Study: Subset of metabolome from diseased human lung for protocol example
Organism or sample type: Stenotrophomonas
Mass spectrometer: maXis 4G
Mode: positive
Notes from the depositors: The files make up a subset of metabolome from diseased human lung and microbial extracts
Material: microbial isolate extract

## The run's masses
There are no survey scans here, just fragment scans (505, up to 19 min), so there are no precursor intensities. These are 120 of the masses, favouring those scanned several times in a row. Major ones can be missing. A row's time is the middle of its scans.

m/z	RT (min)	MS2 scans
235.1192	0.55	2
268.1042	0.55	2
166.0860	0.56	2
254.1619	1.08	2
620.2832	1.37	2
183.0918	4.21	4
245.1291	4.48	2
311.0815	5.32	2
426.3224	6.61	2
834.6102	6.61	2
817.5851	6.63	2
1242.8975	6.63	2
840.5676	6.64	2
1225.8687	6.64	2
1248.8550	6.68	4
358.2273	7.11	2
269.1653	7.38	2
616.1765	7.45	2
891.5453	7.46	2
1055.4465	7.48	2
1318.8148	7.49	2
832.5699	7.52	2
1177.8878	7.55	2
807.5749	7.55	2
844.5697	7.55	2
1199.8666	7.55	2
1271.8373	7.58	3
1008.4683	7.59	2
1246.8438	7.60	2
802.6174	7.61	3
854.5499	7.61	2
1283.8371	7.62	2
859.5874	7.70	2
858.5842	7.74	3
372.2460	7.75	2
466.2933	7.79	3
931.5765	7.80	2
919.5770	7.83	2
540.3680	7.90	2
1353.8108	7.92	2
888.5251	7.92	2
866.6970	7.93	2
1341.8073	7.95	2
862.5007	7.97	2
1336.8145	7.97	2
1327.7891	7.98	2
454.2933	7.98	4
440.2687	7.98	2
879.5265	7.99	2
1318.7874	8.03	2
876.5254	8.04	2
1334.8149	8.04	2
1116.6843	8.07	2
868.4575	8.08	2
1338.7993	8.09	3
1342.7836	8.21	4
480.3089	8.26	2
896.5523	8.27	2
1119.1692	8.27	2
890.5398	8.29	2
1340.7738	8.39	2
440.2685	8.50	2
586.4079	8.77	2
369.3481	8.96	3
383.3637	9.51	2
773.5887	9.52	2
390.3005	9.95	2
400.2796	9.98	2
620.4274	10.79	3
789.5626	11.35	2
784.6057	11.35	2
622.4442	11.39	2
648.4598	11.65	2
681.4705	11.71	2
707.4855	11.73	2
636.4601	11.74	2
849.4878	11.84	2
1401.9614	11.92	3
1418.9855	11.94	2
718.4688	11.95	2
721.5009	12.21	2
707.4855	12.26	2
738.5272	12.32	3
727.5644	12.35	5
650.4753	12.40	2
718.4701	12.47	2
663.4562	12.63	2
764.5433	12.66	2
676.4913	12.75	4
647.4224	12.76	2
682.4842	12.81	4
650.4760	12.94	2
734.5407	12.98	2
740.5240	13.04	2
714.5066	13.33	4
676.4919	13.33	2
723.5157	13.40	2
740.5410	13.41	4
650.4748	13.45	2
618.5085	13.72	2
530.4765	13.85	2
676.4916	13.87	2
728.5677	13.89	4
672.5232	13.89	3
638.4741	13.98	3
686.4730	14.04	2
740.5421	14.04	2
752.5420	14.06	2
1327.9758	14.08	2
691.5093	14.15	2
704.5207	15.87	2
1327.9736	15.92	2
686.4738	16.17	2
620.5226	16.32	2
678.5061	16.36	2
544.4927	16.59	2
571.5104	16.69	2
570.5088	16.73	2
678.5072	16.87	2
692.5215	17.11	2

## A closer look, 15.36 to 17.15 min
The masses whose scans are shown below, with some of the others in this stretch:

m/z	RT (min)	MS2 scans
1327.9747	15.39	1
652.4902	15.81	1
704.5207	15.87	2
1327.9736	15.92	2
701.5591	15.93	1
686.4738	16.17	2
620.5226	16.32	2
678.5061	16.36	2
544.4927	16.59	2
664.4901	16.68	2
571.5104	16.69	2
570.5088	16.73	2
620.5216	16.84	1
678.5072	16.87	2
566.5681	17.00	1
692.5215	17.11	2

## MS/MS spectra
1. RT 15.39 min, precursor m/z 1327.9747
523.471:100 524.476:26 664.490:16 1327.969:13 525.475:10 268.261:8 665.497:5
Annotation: Best ion formula, uncertain: C70H141N2O16P2+. Much of the strong signal is not assigned to this ion.

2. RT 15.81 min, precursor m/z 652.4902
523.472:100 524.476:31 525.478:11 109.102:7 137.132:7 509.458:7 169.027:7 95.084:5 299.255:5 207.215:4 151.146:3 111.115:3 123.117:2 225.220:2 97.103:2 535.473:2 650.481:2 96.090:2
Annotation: C34H71NO8P+; most likely C34H67O8P as [M+NH4]+. No structure assigned. Class: Glycerophospholipids.
Assigned peaks: 109.102 C8H13+; 137.132 C10H17+; 169.027 C4H10O5P+; 509.458 C32H61O4+; 523.472 C33H63O4+
Chance of each structure for C34H67O8P [M+NH4]+: CCCCCCCCCCCCCCCC(=O)OC(COC(=O)CCCCCCCCCCCCC)COP(=O)(O)OC (0.20); CCCCCCCCCCCCCCCCC(=O)OC(COC(=O)CCCCCCCCCCCC)COP(=O)(O)OC (0.11); CCCCCCCCCCCCCCCCCC(=O)OC(COC(=O)CCCCCCCCCCC)COP(=O)(O)OC (0.08); CCCCCCCCCCCCCCC(=O)OCC(COP(=O)(O)OC)OC(=O)CCCCCCCCCCCCCC (0.07); CCCCCCCCCCCCCCCC(=O)OCC(COP(=O)(O)OC)OC(=O)CCCCCCCCCCCCC (0.05); other (0.49)

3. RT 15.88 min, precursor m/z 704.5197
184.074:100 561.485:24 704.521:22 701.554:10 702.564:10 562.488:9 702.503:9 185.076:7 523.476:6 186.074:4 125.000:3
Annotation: Level 3: PC 30:1 | C38H74NO8P | [M+H]+.
Assigned peaks: 184.074 C5H15NO4P+; 704.521 precursor

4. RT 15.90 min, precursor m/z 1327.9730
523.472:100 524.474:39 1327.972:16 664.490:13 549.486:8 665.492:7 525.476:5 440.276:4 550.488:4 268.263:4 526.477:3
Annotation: Best ion formula, uncertain: C70H141N2O16P2+. Much of the strong signal is not assigned to this ion.

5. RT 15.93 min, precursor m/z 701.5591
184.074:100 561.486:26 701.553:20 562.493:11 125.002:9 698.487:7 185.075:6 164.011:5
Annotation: [M+H]+ of SM 34:2;O2, C39H77N2O6P (rule-based lipid annotation). Sum composition; the individual chains are not resolved.
Assigned peaks: 164.011 C4H7NO4P+; 184.074 C5H15NO4P+; 701.553 precursor

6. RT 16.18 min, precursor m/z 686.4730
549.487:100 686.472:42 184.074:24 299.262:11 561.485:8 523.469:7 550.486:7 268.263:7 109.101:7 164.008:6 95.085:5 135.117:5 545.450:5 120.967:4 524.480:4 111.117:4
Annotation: Lipid PE 30:0 (C35H70NO8P, [M+Na]+); chains and positions are not fixed. This ion alone may not settle the call.
Assigned peaks: 95.085 C7H11+; 109.101 C8H13+; 135.117 C10H15+; 164.008 C2H8NNaO4P+; 268.263 C17H34NO+; 299.262 C21H33N+•; 523.469 C31H64NaO4+; 549.487 C33H66NaO4+; 561.485 C34H66NaO4+; 686.472 precursor

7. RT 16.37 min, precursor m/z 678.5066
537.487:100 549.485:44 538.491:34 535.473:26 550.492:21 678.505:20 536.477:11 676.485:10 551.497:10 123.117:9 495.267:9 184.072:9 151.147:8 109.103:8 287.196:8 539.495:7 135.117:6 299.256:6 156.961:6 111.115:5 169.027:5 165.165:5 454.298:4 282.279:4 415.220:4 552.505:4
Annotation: Level 4: C36H73NO8P+.
Assigned peaks: 123.117 C9H15+; 135.117 C10H15+; 151.147 C11H19+; 169.027 C4H10O5P+; 282.279 C18H36NO+; 535.473 C34H63O4+; 537.487 C34H65O4+; 678.505 precursor

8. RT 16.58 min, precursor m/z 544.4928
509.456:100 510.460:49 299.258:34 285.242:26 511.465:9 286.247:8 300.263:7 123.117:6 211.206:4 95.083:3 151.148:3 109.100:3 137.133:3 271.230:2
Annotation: diacylglycerol; DG 14:0_15:0; C32H62O5; [M+NH4]+. The spectrum gives chain length, not branching or attachment site.
Assigned peaks: 123.117 C9H15+; 211.206 C14H27O+; 285.242 C17H33O3+; 299.258 C18H35O3+; 509.456 C32H61O4+

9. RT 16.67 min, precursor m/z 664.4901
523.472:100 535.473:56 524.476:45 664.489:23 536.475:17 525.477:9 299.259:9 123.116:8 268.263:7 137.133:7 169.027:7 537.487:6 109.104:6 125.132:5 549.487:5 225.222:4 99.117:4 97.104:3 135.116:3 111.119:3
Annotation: The ion is C35H71NO8P+. Class: Glycerophospholipids.
Assigned peaks: 123.116 C9H15+; 125.132 C9H17+; 137.133 C10H17+; 169.027 C4H10O5P+; 225.222 C15H29O+; 268.263 C17H34NO+; 299.259 C18H35O3+; 523.472 C33H63O4+; 535.473 C34H63O4+; 537.487 C34H65O4+; 664.489 precursor

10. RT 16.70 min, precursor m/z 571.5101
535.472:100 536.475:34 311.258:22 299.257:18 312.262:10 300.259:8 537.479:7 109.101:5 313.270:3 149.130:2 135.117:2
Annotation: Best ion formula, uncertain: C34H68NO5+.

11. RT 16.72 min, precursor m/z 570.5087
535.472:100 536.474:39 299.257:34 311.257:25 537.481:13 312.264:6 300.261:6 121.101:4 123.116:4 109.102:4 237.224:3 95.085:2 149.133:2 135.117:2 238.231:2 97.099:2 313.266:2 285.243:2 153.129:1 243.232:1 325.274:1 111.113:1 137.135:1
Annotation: Fragments are those of a diacylglycerol. Mass fits DG 15:0_16:1, C34H64O5, as [M+NH4]+.
Assigned peaks: 121.101 C9H13+; 299.257 C18H35O3+; 311.257 C19H35O3+; 535.472 C34H63O4+

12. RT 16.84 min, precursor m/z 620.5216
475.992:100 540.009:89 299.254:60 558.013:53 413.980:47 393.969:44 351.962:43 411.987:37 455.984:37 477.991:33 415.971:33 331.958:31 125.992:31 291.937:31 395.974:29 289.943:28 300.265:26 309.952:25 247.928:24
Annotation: Best ion formula, uncertain: C38H70NO5+. Much of the strong signal is not assigned to this ion.

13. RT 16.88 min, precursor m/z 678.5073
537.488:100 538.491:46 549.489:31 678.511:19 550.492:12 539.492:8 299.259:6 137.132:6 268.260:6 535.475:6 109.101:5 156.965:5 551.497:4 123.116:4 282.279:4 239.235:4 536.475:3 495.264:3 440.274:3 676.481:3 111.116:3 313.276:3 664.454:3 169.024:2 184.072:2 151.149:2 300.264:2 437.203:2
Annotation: PE 31:0, C36H72NO8P, [M+H]+; phosphatidylethanolamine by its class-specific fragments. Sum composition; the individual chains are not resolved.
Assigned peaks: 109.101 C8H13+; 123.116 C9H15+; 137.132 C10H17+; 282.279 C18H36NO+; 299.259 C18H35O3+; 535.475 C34H63O4+; 537.488 C34H65O4+; 549.489 C35H65O4+; 678.511 precursor

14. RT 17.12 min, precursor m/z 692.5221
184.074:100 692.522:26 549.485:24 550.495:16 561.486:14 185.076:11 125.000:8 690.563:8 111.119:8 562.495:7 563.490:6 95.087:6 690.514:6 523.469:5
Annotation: Fragments are those of a phosphatidylcholine. Mass fits PC 29:0, C37H74NO8P, as [M+H]+.
Assigned peaks: 125.000 C2H6O4P+; 184.074 C5H15NO4P+; 550.495 C31H69NO4P+; 561.486 C36H65O4+; 562.495 C32H69NO4P+; 692.522 precursor

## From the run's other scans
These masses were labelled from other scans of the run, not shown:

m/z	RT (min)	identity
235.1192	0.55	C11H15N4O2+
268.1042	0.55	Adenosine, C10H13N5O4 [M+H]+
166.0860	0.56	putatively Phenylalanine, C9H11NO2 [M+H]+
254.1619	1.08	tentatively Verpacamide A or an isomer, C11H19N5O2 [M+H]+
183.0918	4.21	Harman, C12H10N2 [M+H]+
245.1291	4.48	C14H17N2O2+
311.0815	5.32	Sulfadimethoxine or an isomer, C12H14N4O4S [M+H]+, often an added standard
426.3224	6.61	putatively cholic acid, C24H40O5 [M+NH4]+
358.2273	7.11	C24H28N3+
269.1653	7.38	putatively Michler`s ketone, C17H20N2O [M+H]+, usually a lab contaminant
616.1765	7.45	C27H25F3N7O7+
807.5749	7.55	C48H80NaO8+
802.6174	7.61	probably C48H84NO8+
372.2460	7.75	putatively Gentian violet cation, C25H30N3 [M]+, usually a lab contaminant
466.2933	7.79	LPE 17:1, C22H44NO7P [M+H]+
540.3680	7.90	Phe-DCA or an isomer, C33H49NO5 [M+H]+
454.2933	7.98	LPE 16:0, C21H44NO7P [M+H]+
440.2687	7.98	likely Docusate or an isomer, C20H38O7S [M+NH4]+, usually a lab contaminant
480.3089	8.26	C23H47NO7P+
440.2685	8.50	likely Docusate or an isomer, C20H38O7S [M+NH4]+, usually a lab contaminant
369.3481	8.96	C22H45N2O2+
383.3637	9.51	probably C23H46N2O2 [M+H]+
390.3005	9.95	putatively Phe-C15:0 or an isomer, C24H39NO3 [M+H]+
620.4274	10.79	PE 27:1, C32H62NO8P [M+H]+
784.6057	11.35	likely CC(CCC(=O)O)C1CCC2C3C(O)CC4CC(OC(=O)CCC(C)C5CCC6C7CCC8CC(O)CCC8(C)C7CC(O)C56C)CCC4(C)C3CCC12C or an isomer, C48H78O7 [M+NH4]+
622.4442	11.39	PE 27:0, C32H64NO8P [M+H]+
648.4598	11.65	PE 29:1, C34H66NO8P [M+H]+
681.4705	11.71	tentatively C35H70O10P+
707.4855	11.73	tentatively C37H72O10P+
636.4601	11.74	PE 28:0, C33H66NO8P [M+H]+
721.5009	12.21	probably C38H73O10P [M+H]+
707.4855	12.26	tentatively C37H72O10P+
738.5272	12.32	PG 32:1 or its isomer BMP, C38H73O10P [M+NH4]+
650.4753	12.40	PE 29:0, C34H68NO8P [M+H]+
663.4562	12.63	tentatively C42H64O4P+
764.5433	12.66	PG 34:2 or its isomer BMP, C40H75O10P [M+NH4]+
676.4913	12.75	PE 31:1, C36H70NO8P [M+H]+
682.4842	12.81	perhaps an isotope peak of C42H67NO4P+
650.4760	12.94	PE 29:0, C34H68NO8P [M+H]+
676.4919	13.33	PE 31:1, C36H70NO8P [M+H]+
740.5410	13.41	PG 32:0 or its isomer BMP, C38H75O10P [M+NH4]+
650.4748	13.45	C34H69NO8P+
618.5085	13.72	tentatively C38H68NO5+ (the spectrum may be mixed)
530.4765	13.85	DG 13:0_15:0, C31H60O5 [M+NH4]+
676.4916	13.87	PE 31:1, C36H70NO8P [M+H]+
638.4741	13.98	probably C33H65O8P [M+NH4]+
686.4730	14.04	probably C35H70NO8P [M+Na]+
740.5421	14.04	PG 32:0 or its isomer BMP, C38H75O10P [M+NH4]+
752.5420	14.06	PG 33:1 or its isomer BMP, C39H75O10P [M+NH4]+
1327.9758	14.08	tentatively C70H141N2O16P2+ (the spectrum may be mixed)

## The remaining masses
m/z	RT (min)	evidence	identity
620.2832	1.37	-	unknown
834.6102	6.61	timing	probably [2M+NH4]+ of the molecule that gives 426.3224 (putatively cholic acid)
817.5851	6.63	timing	probably [2M+H]+ of the molecule that gives 426.3224 (putatively cholic acid)
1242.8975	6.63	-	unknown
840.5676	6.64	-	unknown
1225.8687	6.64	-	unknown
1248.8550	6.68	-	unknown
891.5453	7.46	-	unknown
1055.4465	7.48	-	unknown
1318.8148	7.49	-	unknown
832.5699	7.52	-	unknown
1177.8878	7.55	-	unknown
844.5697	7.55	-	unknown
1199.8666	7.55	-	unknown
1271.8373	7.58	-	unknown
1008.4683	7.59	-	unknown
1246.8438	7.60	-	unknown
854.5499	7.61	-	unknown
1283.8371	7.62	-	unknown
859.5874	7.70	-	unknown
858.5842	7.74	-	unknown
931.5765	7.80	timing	probably [2M+H]+ of the molecule that gives 466.2933 (LPE 17:1)
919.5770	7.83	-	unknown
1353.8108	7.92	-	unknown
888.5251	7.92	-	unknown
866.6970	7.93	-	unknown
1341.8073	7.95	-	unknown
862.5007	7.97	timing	probably [2M+NH4]+ of the molecule that gives 440.2687 (likely Docusate or an isomer), usually a lab contaminant
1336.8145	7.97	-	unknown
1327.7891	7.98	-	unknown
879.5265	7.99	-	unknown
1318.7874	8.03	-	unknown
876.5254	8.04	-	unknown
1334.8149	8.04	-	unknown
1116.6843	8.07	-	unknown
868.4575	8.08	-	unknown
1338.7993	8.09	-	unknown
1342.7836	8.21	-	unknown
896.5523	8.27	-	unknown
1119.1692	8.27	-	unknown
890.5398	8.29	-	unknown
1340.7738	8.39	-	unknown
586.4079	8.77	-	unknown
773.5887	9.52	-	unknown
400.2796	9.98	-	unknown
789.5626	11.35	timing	probably [M+Na]+ of the molecule that gives 784.6057 (C48H78O7)
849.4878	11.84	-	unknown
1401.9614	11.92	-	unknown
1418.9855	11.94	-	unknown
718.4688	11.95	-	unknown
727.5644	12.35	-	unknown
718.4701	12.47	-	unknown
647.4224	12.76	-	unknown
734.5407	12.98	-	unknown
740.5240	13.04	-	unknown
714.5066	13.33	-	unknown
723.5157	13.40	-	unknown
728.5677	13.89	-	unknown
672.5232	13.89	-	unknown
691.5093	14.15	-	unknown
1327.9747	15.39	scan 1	tentatively C70H141N2O16P2+ (the spectrum may be mixed)
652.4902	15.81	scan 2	probably C34H67O8P [M+NH4]+
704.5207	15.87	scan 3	PC 30:1, C38H74NO8P [M+H]+
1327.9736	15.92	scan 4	tentatively C70H141N2O16P2+ (the spectrum may be mixed)
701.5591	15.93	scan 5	SM 34:2;O2, C39H77N2O6P [M+H]+
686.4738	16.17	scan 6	likely PE 30:0, C35H70NO8P [M+Na]+
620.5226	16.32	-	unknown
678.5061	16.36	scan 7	C36H73NO8P+
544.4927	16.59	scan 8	DG 14:0_15:0, C32H62O5 [M+NH4]+
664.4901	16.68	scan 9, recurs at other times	C35H71NO8P+ (perhaps background, or a peak's tail)
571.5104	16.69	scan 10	perhaps an isotope peak of C34H68NO5+
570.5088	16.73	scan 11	DG 15:0_16:1, C34H64O5 [M+NH4]+
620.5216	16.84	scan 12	tentatively C38H70NO5+ (the spectrum may be mixed)
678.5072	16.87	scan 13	PE 31:0, C36H72NO8P [M+H]+
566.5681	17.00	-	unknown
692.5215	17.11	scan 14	PC 29:0, C37H74NO8P [M+H]+

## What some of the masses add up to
- At 6.61 min, 3 masses probably come from one molecule, putatively cholic acid (C24H40O5): 426.3224 [M+NH4]+, 817.5851 [2M+H]+ and 834.6102 [2M+NH4]+.
- At 7.79 min, 2 masses probably come from one molecule, LPE 17:1 (C22H44NO7P): 466.2933 [M+H]+ and 931.5765 [2M+H]+.
- At 7.98 min, 2 masses probably come from one molecule, likely Docusate or an isomer (C20H38O7S), usually a lab contaminant: 440.2687 [M+NH4]+ and 862.5007 [2M+NH4]+.
- At 11.35 min, 2 masses probably come from one molecule, likely CC(CCC(=O)O)C1CCC2C3C(O)CC4CC(OC(=O)CCC(C)C5CCC6C7CCC8CC(O)CCC8(C)C7CC(O)C56C)CCC4(C)C3CCC12C or an isomer (C48H78O7): 784.6057 [M+NH4]+ and 789.5626 [M+Na]+.